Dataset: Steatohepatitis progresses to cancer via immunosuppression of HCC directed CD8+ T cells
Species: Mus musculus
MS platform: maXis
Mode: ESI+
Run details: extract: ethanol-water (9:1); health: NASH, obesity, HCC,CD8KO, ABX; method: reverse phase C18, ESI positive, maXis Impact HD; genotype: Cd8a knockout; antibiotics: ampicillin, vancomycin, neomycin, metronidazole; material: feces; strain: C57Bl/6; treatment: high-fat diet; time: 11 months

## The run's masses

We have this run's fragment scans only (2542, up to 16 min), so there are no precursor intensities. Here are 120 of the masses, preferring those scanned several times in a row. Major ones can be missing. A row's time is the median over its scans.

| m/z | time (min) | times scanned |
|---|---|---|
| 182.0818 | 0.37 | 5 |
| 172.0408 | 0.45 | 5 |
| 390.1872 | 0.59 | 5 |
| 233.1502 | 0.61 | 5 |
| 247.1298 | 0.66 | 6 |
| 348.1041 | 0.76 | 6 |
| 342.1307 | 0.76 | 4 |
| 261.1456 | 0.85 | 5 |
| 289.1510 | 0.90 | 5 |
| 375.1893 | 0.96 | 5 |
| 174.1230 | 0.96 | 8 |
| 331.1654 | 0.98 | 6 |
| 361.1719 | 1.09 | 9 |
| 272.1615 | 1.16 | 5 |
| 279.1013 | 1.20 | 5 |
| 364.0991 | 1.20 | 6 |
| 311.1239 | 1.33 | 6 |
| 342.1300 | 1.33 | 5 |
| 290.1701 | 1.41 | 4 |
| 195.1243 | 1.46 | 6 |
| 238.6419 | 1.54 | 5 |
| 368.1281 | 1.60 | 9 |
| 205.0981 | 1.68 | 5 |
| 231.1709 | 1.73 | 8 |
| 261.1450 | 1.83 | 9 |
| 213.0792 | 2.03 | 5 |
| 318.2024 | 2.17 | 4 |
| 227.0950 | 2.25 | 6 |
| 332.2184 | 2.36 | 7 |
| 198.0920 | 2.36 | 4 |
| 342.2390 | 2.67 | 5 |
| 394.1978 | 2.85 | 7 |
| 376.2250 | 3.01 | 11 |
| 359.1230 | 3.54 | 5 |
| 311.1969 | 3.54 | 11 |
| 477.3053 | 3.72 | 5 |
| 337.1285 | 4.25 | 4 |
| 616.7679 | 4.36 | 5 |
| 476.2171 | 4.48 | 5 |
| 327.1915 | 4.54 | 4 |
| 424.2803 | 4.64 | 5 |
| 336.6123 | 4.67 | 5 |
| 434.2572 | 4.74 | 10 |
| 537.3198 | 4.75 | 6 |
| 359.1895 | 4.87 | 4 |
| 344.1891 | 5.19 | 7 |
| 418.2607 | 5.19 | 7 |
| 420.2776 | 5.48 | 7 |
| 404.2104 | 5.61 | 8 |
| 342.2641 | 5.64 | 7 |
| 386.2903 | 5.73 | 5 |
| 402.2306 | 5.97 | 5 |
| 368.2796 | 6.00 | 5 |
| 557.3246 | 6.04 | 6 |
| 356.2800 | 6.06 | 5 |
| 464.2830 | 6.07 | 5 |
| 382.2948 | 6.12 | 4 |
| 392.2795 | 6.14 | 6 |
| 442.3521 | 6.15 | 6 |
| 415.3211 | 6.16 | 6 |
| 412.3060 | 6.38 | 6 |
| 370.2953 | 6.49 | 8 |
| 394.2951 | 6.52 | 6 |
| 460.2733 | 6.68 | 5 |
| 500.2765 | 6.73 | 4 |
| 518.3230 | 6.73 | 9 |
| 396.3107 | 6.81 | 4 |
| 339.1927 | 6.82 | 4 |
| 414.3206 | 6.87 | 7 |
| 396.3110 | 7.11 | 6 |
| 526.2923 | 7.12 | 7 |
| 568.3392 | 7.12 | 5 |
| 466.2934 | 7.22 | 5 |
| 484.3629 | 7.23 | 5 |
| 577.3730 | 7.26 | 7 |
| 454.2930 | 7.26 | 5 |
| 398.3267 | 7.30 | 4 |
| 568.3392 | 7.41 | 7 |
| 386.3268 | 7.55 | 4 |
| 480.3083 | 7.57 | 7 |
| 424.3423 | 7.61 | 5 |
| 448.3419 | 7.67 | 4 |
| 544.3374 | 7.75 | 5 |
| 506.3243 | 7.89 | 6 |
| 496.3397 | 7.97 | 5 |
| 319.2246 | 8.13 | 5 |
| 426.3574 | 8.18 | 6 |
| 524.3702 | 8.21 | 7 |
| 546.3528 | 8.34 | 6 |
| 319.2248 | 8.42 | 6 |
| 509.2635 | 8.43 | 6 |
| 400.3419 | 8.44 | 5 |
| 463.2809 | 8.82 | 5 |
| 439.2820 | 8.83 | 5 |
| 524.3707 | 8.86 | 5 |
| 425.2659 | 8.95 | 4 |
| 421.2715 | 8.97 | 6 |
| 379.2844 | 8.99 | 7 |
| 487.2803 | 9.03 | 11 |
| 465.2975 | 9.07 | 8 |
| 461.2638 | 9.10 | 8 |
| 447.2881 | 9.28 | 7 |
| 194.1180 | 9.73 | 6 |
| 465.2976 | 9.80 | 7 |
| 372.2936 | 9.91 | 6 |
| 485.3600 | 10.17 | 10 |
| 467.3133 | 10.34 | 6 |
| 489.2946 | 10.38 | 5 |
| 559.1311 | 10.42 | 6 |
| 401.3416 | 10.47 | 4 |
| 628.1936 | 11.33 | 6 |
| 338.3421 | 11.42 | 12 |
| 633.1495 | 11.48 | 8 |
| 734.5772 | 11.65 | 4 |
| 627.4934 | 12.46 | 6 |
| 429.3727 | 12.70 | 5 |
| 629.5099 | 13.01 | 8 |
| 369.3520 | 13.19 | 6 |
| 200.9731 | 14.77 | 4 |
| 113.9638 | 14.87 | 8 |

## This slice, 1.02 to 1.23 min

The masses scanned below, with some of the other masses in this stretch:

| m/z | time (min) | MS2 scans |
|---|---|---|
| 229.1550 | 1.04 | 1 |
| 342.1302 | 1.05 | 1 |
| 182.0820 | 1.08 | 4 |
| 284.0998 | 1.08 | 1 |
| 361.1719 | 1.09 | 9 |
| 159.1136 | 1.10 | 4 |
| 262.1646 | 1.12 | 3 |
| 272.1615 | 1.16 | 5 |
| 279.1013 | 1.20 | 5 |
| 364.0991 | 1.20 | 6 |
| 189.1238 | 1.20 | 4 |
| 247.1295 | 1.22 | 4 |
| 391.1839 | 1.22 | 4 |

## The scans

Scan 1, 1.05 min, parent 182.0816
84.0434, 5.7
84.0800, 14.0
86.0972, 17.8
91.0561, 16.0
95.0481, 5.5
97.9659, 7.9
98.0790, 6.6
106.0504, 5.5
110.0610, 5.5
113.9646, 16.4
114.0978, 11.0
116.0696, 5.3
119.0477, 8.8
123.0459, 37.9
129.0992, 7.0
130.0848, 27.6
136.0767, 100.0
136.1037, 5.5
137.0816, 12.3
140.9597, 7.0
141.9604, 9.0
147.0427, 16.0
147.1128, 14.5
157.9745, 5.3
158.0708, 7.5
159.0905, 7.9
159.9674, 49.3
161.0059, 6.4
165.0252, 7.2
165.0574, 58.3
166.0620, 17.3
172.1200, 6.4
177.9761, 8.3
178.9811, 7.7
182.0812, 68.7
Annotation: Mass differences fit CH2O2 to 136.0767. By mass alone: 116.0696 C5H10NO2+, 84.0800 C5H10N+.

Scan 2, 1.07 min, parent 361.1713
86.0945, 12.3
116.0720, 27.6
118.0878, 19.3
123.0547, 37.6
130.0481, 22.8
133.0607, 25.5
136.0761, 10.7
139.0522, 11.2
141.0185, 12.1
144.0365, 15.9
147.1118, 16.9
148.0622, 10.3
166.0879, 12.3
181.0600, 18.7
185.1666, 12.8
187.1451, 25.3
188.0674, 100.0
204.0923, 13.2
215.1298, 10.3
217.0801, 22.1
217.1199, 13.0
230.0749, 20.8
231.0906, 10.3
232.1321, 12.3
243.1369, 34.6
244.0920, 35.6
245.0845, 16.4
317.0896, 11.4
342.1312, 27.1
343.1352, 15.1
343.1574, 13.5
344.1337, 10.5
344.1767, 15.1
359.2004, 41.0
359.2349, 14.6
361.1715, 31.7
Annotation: By mass alone: 118.0878 C5H12NO2+, 116.0720 C5H10NO2+.

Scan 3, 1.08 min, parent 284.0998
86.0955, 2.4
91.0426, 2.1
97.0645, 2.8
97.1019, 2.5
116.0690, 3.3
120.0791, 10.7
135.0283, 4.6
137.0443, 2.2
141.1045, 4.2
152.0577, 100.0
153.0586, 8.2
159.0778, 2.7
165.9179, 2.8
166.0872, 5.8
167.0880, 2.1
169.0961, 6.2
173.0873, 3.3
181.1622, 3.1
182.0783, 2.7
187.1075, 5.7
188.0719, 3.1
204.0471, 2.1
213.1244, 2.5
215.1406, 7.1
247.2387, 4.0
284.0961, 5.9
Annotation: Ion C10H14N5O5+, likely [M+H]+ of C10H13N5O5; structure open. Estimated probability 0.83.
Fragment ions: 120.0791 C8H10N+; 169.0961 C8H13N2O2+; 284.0961 C10H14N5O5+ (precursor)

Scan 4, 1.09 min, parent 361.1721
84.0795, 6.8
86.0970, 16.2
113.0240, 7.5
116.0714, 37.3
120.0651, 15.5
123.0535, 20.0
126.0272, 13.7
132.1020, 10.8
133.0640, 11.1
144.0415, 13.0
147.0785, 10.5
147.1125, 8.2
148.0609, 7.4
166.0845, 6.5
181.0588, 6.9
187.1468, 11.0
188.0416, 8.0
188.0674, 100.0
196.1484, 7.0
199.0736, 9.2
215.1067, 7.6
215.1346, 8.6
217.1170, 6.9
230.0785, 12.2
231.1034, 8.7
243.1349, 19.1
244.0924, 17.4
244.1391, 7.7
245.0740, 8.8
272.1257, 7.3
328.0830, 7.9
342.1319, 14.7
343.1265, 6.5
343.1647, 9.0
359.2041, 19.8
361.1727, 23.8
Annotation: By mass alone: 120.0651 C4H10NO3+, 116.0714 C5H10NO2+, 113.0240 C5H5O3+, 86.0970 C5H12N+, 84.0795 C5H10N+.

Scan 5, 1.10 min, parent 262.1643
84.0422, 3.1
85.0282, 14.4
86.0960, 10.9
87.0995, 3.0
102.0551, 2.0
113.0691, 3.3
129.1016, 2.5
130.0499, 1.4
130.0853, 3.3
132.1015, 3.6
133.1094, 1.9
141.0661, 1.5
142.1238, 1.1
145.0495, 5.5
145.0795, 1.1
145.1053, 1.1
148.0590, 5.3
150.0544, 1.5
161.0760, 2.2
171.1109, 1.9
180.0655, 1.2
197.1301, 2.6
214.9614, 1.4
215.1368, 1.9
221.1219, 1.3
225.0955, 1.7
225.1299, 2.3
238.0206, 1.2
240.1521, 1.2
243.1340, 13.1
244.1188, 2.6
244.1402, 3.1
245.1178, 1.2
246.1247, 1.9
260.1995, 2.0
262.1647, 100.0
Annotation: By mass alone: 102.0551 C4H8NO2+, 86.0960 C5H12N+.

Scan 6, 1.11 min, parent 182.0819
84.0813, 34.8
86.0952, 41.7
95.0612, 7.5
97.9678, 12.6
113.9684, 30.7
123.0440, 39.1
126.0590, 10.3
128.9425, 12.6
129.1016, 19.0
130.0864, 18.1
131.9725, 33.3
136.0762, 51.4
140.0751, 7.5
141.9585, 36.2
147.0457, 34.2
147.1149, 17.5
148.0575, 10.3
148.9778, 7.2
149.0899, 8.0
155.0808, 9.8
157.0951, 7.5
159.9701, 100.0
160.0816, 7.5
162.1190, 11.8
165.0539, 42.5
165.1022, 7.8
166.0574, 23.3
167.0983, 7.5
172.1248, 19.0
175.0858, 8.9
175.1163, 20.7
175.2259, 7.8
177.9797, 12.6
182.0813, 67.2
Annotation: Ion C9H12NO3+, likely [M+H]+ of C9H11NO3; structure open.

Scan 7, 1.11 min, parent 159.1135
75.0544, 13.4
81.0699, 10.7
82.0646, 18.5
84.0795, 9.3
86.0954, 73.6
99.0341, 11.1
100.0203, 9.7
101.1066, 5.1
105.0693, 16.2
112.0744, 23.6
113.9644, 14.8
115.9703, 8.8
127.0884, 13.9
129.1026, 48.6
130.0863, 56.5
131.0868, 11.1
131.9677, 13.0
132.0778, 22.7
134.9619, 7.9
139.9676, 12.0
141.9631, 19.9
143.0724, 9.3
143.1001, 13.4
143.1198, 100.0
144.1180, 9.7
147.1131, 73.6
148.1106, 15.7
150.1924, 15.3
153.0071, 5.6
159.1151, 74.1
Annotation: Mass differences fit CH2O to 129.1026, CH4O to 127.0884. By mass alone: 101.1066 C5H13N2+, 86.0954 C5H12N+, 84.0795 C5H10N+, 75.0544 C2H7N2O+.

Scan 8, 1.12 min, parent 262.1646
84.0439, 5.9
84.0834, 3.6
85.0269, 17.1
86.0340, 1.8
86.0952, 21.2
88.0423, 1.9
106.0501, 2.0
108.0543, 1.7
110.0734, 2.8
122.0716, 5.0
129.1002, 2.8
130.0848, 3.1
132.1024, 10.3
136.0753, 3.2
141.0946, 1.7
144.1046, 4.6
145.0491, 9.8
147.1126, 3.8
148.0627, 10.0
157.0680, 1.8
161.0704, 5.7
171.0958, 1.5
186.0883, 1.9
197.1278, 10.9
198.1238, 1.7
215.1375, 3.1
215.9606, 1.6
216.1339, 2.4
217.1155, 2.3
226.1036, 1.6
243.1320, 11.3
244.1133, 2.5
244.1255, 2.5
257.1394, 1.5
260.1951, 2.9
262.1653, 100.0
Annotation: By mass alone: 86.0952 C5H12N+.

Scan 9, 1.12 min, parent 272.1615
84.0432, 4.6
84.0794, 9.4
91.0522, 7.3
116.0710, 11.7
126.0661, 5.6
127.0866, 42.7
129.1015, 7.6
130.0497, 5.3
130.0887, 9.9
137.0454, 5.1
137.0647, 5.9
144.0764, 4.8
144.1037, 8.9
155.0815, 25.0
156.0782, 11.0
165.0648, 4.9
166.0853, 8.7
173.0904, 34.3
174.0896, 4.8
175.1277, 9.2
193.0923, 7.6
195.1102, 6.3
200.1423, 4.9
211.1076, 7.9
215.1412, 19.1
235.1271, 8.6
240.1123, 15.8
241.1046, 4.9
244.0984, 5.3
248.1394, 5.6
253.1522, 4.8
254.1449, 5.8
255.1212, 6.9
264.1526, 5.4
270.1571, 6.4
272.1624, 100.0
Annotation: Ion C12H22N3O4+, likely [M+H]+ of C12H21N3O4; structure open. A better scan would help confirm this. Estimated probability 0.72.
Fragment ions: 84.0432 C4H6NO+; 84.0794 C5H10N+; 116.0710 C5H10NO2+; 126.0661 C5H8N3O+; 127.0866 C6H11N2O+; 129.1015 C6H13N2O+; 130.0497 C5H8NO3+; 144.0764 C5H10N3O2+; 155.0815 C7H11N2O2+; 166.0853 C9H12NO2+; 173.0904 C7H13N2O3+ loss of C5H9NO; 174.0896 C11H12NO+; 211.1076 C10H15N2O3+ loss of C2H7NO; 215.1412 C10H19N2O3+ loss of C2H3NO; 272.1624 C12H22N3O4+ (precursor)

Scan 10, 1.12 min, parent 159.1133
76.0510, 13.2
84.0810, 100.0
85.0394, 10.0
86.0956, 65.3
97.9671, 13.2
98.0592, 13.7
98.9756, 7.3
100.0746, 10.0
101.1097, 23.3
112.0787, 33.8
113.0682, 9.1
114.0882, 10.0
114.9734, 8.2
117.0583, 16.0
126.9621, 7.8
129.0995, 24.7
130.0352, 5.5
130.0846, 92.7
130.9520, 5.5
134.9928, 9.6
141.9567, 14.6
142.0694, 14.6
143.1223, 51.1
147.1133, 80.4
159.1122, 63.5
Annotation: Ion C7H15N2O2+, likely [M+H]+ of C7H14N2O2; structure open. Estimated probability 0.82.
Fragment ions: 84.0810 C5H10N+ loss of C2H5NO2; 85.0394 C3H5N2O+ loss of C4H10O; 86.0956 C5H12N+ loss of C2H3NO2; 98.0592 C5H8NO+ loss of C2H7NO; 100.0746 C5H10NO+ loss of C2H5NO; 130.0846 C6H12NO2+ loss of CH3N; 159.1122 C7H15N2O2+ (precursor)
Structure candidates for C7H14N2O2 [M+H]+, most likely first: NCCCCCNC(=O)C=O (in silico) 16%; CC(=O)C(=O)NCCCCN (in silico) 4%; none of these 80%

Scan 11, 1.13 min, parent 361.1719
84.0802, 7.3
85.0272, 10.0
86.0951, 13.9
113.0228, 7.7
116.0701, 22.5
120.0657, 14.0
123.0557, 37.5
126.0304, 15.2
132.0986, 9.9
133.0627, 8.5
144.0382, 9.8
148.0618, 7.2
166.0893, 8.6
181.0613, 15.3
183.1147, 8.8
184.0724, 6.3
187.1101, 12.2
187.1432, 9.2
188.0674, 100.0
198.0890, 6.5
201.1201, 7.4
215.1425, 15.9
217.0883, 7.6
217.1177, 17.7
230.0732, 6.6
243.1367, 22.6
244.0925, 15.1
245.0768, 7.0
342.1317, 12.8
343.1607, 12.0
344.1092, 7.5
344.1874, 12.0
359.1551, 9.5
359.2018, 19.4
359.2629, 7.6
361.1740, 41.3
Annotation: Tentative composition C14H25N4O7+. The call may need more than this one scan. Estimated probability 0.51.
Fragment ions: 84.0802 C5H10N+; 86.0951 C5H12N+; 113.0228 C5H5O3+; 116.0701 C5H10NO2+; 120.0657 C4H10NO3+; 123.0557 C6H7N2O+; 126.0304 C4H4N3O2+; 148.0618 C5H10NO4+; 181.0613 C8H9N2O3+; 187.1432 C9H19N2O2+; 188.0674 C6H10N3O4+; 217.1177 C9H17N2O4+; 244.0925 C9H14N3O5+; 245.0768 C9H13N2O6+; 343.1607 C14H23N4O6+ loss of H2O; 361.1740 C14H25N4O7+ (precursor)

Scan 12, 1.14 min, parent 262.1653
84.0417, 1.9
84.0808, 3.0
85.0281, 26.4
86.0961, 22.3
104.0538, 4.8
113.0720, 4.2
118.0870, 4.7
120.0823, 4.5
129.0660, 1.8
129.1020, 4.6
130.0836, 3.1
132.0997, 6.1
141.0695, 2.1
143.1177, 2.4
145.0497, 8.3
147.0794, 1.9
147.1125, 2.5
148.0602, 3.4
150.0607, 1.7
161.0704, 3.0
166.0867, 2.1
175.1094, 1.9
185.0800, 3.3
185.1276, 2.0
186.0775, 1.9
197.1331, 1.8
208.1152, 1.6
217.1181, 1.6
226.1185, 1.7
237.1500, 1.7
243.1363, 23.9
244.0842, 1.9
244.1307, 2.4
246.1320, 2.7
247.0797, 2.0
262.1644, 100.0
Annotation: By mass alone: 118.0870 C5H12NO2+, 113.0720 C5H9N2O+, 86.0961 C5H12N+, 84.0808 C5H10N+.

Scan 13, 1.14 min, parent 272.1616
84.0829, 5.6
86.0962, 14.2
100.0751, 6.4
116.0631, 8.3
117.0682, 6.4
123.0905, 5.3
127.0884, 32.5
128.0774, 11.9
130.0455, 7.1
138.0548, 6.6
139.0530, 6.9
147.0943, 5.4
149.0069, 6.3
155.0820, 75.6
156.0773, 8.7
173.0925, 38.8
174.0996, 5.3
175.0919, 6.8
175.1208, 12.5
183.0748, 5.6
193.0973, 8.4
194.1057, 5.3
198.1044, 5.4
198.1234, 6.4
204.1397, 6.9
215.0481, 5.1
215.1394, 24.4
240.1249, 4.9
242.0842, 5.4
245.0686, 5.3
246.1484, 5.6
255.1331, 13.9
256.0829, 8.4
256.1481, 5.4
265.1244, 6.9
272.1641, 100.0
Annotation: Mass differences fit NH3 to 255.1331. By mass alone: 86.0962 C5H12N+.

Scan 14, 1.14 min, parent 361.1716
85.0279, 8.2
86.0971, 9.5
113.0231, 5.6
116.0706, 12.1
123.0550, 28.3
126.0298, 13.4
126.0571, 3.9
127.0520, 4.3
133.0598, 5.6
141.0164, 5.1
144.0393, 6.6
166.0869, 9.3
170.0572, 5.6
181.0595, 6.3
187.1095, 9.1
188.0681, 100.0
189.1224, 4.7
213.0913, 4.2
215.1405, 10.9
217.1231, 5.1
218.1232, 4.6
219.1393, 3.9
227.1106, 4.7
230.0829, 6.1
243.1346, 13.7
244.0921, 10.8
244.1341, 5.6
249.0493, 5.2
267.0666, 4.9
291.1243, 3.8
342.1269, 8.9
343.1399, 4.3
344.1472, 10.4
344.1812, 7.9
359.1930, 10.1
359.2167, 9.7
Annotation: Mass differences fit NH3 to 344.1472. By mass alone: 116.0706 C5H10NO2+, 86.0971 C5H12N+.

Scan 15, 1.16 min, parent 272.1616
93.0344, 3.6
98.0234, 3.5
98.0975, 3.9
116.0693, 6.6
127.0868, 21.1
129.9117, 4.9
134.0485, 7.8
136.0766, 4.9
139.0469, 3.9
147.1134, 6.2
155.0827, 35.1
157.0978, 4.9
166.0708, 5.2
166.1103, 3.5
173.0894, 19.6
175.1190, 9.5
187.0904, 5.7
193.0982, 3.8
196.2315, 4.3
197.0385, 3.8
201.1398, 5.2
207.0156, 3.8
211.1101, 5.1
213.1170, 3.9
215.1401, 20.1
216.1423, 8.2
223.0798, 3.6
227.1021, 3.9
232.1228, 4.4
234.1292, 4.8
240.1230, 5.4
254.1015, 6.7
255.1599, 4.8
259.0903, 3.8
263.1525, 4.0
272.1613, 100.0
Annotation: Ion C12H22N3O4+, likely [M+H]+ of C12H21N3O4; structure open. A better scan would help confirm this. Estimated probability 0.71.
Fragment ions: 93.0344 C6H5O+; 98.0234 C4H4NO2+; 98.0975 C6H12N+; 116.0693 C5H10NO2+; 127.0868 C6H11N2O+; 136.0766 C8H10NO+; 147.1134 C6H15N2O2+; 155.0827 C7H11N2O2+; 157.0978 C7H13N2O2+; 193.0982 C10H13N2O2+; 215.1401 C10H19N2O3+ loss of C2H3NO; 227.1021 C10H15N2O4+ loss of C2H7N; 272.1613 C12H22N3O4+ (precursor)

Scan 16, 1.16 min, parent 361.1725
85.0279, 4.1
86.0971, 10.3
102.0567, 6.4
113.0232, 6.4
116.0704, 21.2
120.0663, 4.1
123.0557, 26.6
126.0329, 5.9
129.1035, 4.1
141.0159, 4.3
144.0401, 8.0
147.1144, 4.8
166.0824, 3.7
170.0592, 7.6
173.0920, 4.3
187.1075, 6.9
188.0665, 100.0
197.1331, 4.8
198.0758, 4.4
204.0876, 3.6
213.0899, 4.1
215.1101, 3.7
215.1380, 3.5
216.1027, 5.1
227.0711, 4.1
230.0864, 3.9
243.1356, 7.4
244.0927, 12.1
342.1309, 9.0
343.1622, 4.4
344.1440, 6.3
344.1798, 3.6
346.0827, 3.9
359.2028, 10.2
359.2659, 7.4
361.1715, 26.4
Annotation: Tentative composition C14H25N4O7+. Estimated probability 0.68.
Fragment ions: 85.0279 C4H5O2+; 86.0971 C5H12N+; 113.0232 C5H5O3+; 116.0704 C5H10NO2+; 120.0663 C4H10NO3+; 123.0557 C6H7N2O+; 129.1035 C6H13N2O+; 144.0401 C4H6N3O3+; 147.1144 C6H15N2O2+; 170.0592 C11H8NO+; 173.0920 C7H13N2O3+; 187.1075 C8H15N2O3+; 188.0665 C6H10N3O4+; 198.0758 C9H12NO4+; 216.1027 C13H14NO2+; 243.1356 C11H19N2O4+; 244.0927 C9H14N3O5+; 343.1622 C14H23N4O6+ loss of H2O; 344.1440 C14H22N3O7+ loss of NH3; 361.1715 C14H25N4O7+ (precursor)

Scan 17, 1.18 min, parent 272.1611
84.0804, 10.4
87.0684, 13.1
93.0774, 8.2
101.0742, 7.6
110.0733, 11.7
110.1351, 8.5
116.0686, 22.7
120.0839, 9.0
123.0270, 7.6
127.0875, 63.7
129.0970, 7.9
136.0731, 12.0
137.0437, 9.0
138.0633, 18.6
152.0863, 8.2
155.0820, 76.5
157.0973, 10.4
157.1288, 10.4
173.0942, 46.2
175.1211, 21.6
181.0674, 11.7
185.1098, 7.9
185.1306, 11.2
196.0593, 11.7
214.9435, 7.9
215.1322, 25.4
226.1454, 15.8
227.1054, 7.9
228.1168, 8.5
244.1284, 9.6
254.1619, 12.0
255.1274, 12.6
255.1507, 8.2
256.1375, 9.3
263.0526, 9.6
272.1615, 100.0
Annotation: Ion C12H22N3O4+, likely [M+H]+ of C12H21N3O4; structure open. A better scan would help confirm this. Estimated probability 0.74.
Fragment ions: 84.0804 C5H10N+; 127.0875 C6H11N2O+; 155.0820 C7H11N2O2+; 157.0973 C7H13N2O2+; 175.1211 C11H15N2+; 244.1284 C10H18N3O4+ loss of C2H4; 272.1615 C12H22N3O4+ (precursor)

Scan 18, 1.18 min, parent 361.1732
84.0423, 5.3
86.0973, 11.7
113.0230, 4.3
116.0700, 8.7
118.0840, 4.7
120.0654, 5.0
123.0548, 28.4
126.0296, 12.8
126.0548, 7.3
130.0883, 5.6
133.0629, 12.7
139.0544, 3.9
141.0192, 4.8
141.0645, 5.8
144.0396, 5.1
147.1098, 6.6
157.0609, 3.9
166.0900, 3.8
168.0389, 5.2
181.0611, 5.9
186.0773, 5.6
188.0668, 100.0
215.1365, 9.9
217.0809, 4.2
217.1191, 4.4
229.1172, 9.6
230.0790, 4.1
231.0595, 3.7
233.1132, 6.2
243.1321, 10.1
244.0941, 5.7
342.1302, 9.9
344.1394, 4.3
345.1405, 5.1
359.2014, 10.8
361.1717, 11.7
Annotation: By mass alone: 120.0654 C4H10NO3+, 116.0700 C5H10NO2+, 86.0973 C5H12N+.

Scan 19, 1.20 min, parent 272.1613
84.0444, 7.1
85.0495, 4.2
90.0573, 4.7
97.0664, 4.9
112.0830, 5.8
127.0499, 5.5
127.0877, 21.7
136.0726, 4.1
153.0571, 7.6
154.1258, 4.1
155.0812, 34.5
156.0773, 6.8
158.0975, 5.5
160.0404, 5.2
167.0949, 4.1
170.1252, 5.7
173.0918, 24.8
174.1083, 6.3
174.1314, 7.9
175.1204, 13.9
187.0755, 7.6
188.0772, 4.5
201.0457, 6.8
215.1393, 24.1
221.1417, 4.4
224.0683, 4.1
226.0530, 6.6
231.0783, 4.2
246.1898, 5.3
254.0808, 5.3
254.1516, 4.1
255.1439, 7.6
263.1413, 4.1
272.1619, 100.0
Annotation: Ion C12H22N3O4+, likely [M+H]+ of C12H21N3O4; structure open. A better scan would help confirm this. Estimated probability 0.70.
Fragment ions: 84.0444 C4H6NO+; 97.0664 C6H9O+; 127.0499 C5H7N2O2+; 127.0877 C6H11N2O+; 136.0726 C3H10N3O3+; 155.0812 C7H11N2O2+; 156.0773 C6H10N3O2+; 158.0975 C11H12N+; 173.0918 C7H13N2O3+ loss of C5H9NO; 215.1393 C10H19N2O3+ loss of C2H3NO; 254.1516 C12H20N3O3+ loss of H2O; 272.1619 C12H22N3O4+ (precursor)

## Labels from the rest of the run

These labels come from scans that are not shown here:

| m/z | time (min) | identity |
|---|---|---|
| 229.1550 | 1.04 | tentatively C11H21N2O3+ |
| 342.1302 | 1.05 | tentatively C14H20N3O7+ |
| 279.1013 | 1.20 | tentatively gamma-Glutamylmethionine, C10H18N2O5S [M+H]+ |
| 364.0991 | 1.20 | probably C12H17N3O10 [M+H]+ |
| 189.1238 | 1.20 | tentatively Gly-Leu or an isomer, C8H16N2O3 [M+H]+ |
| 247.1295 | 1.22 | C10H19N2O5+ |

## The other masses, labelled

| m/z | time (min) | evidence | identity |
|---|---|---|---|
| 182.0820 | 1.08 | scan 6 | probably C9H11NO3 [M+H]+ |
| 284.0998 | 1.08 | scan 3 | probably C10H13N5O5 [M+H]+ |
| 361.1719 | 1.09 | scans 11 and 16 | tentatively C14H25N4O7+ |
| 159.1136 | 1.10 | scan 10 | probably C7H14N2O2 [M+H]+ |
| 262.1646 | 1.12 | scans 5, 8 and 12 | no label |
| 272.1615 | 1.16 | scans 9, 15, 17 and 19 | probably C12H21N3O4 [M+H]+ |
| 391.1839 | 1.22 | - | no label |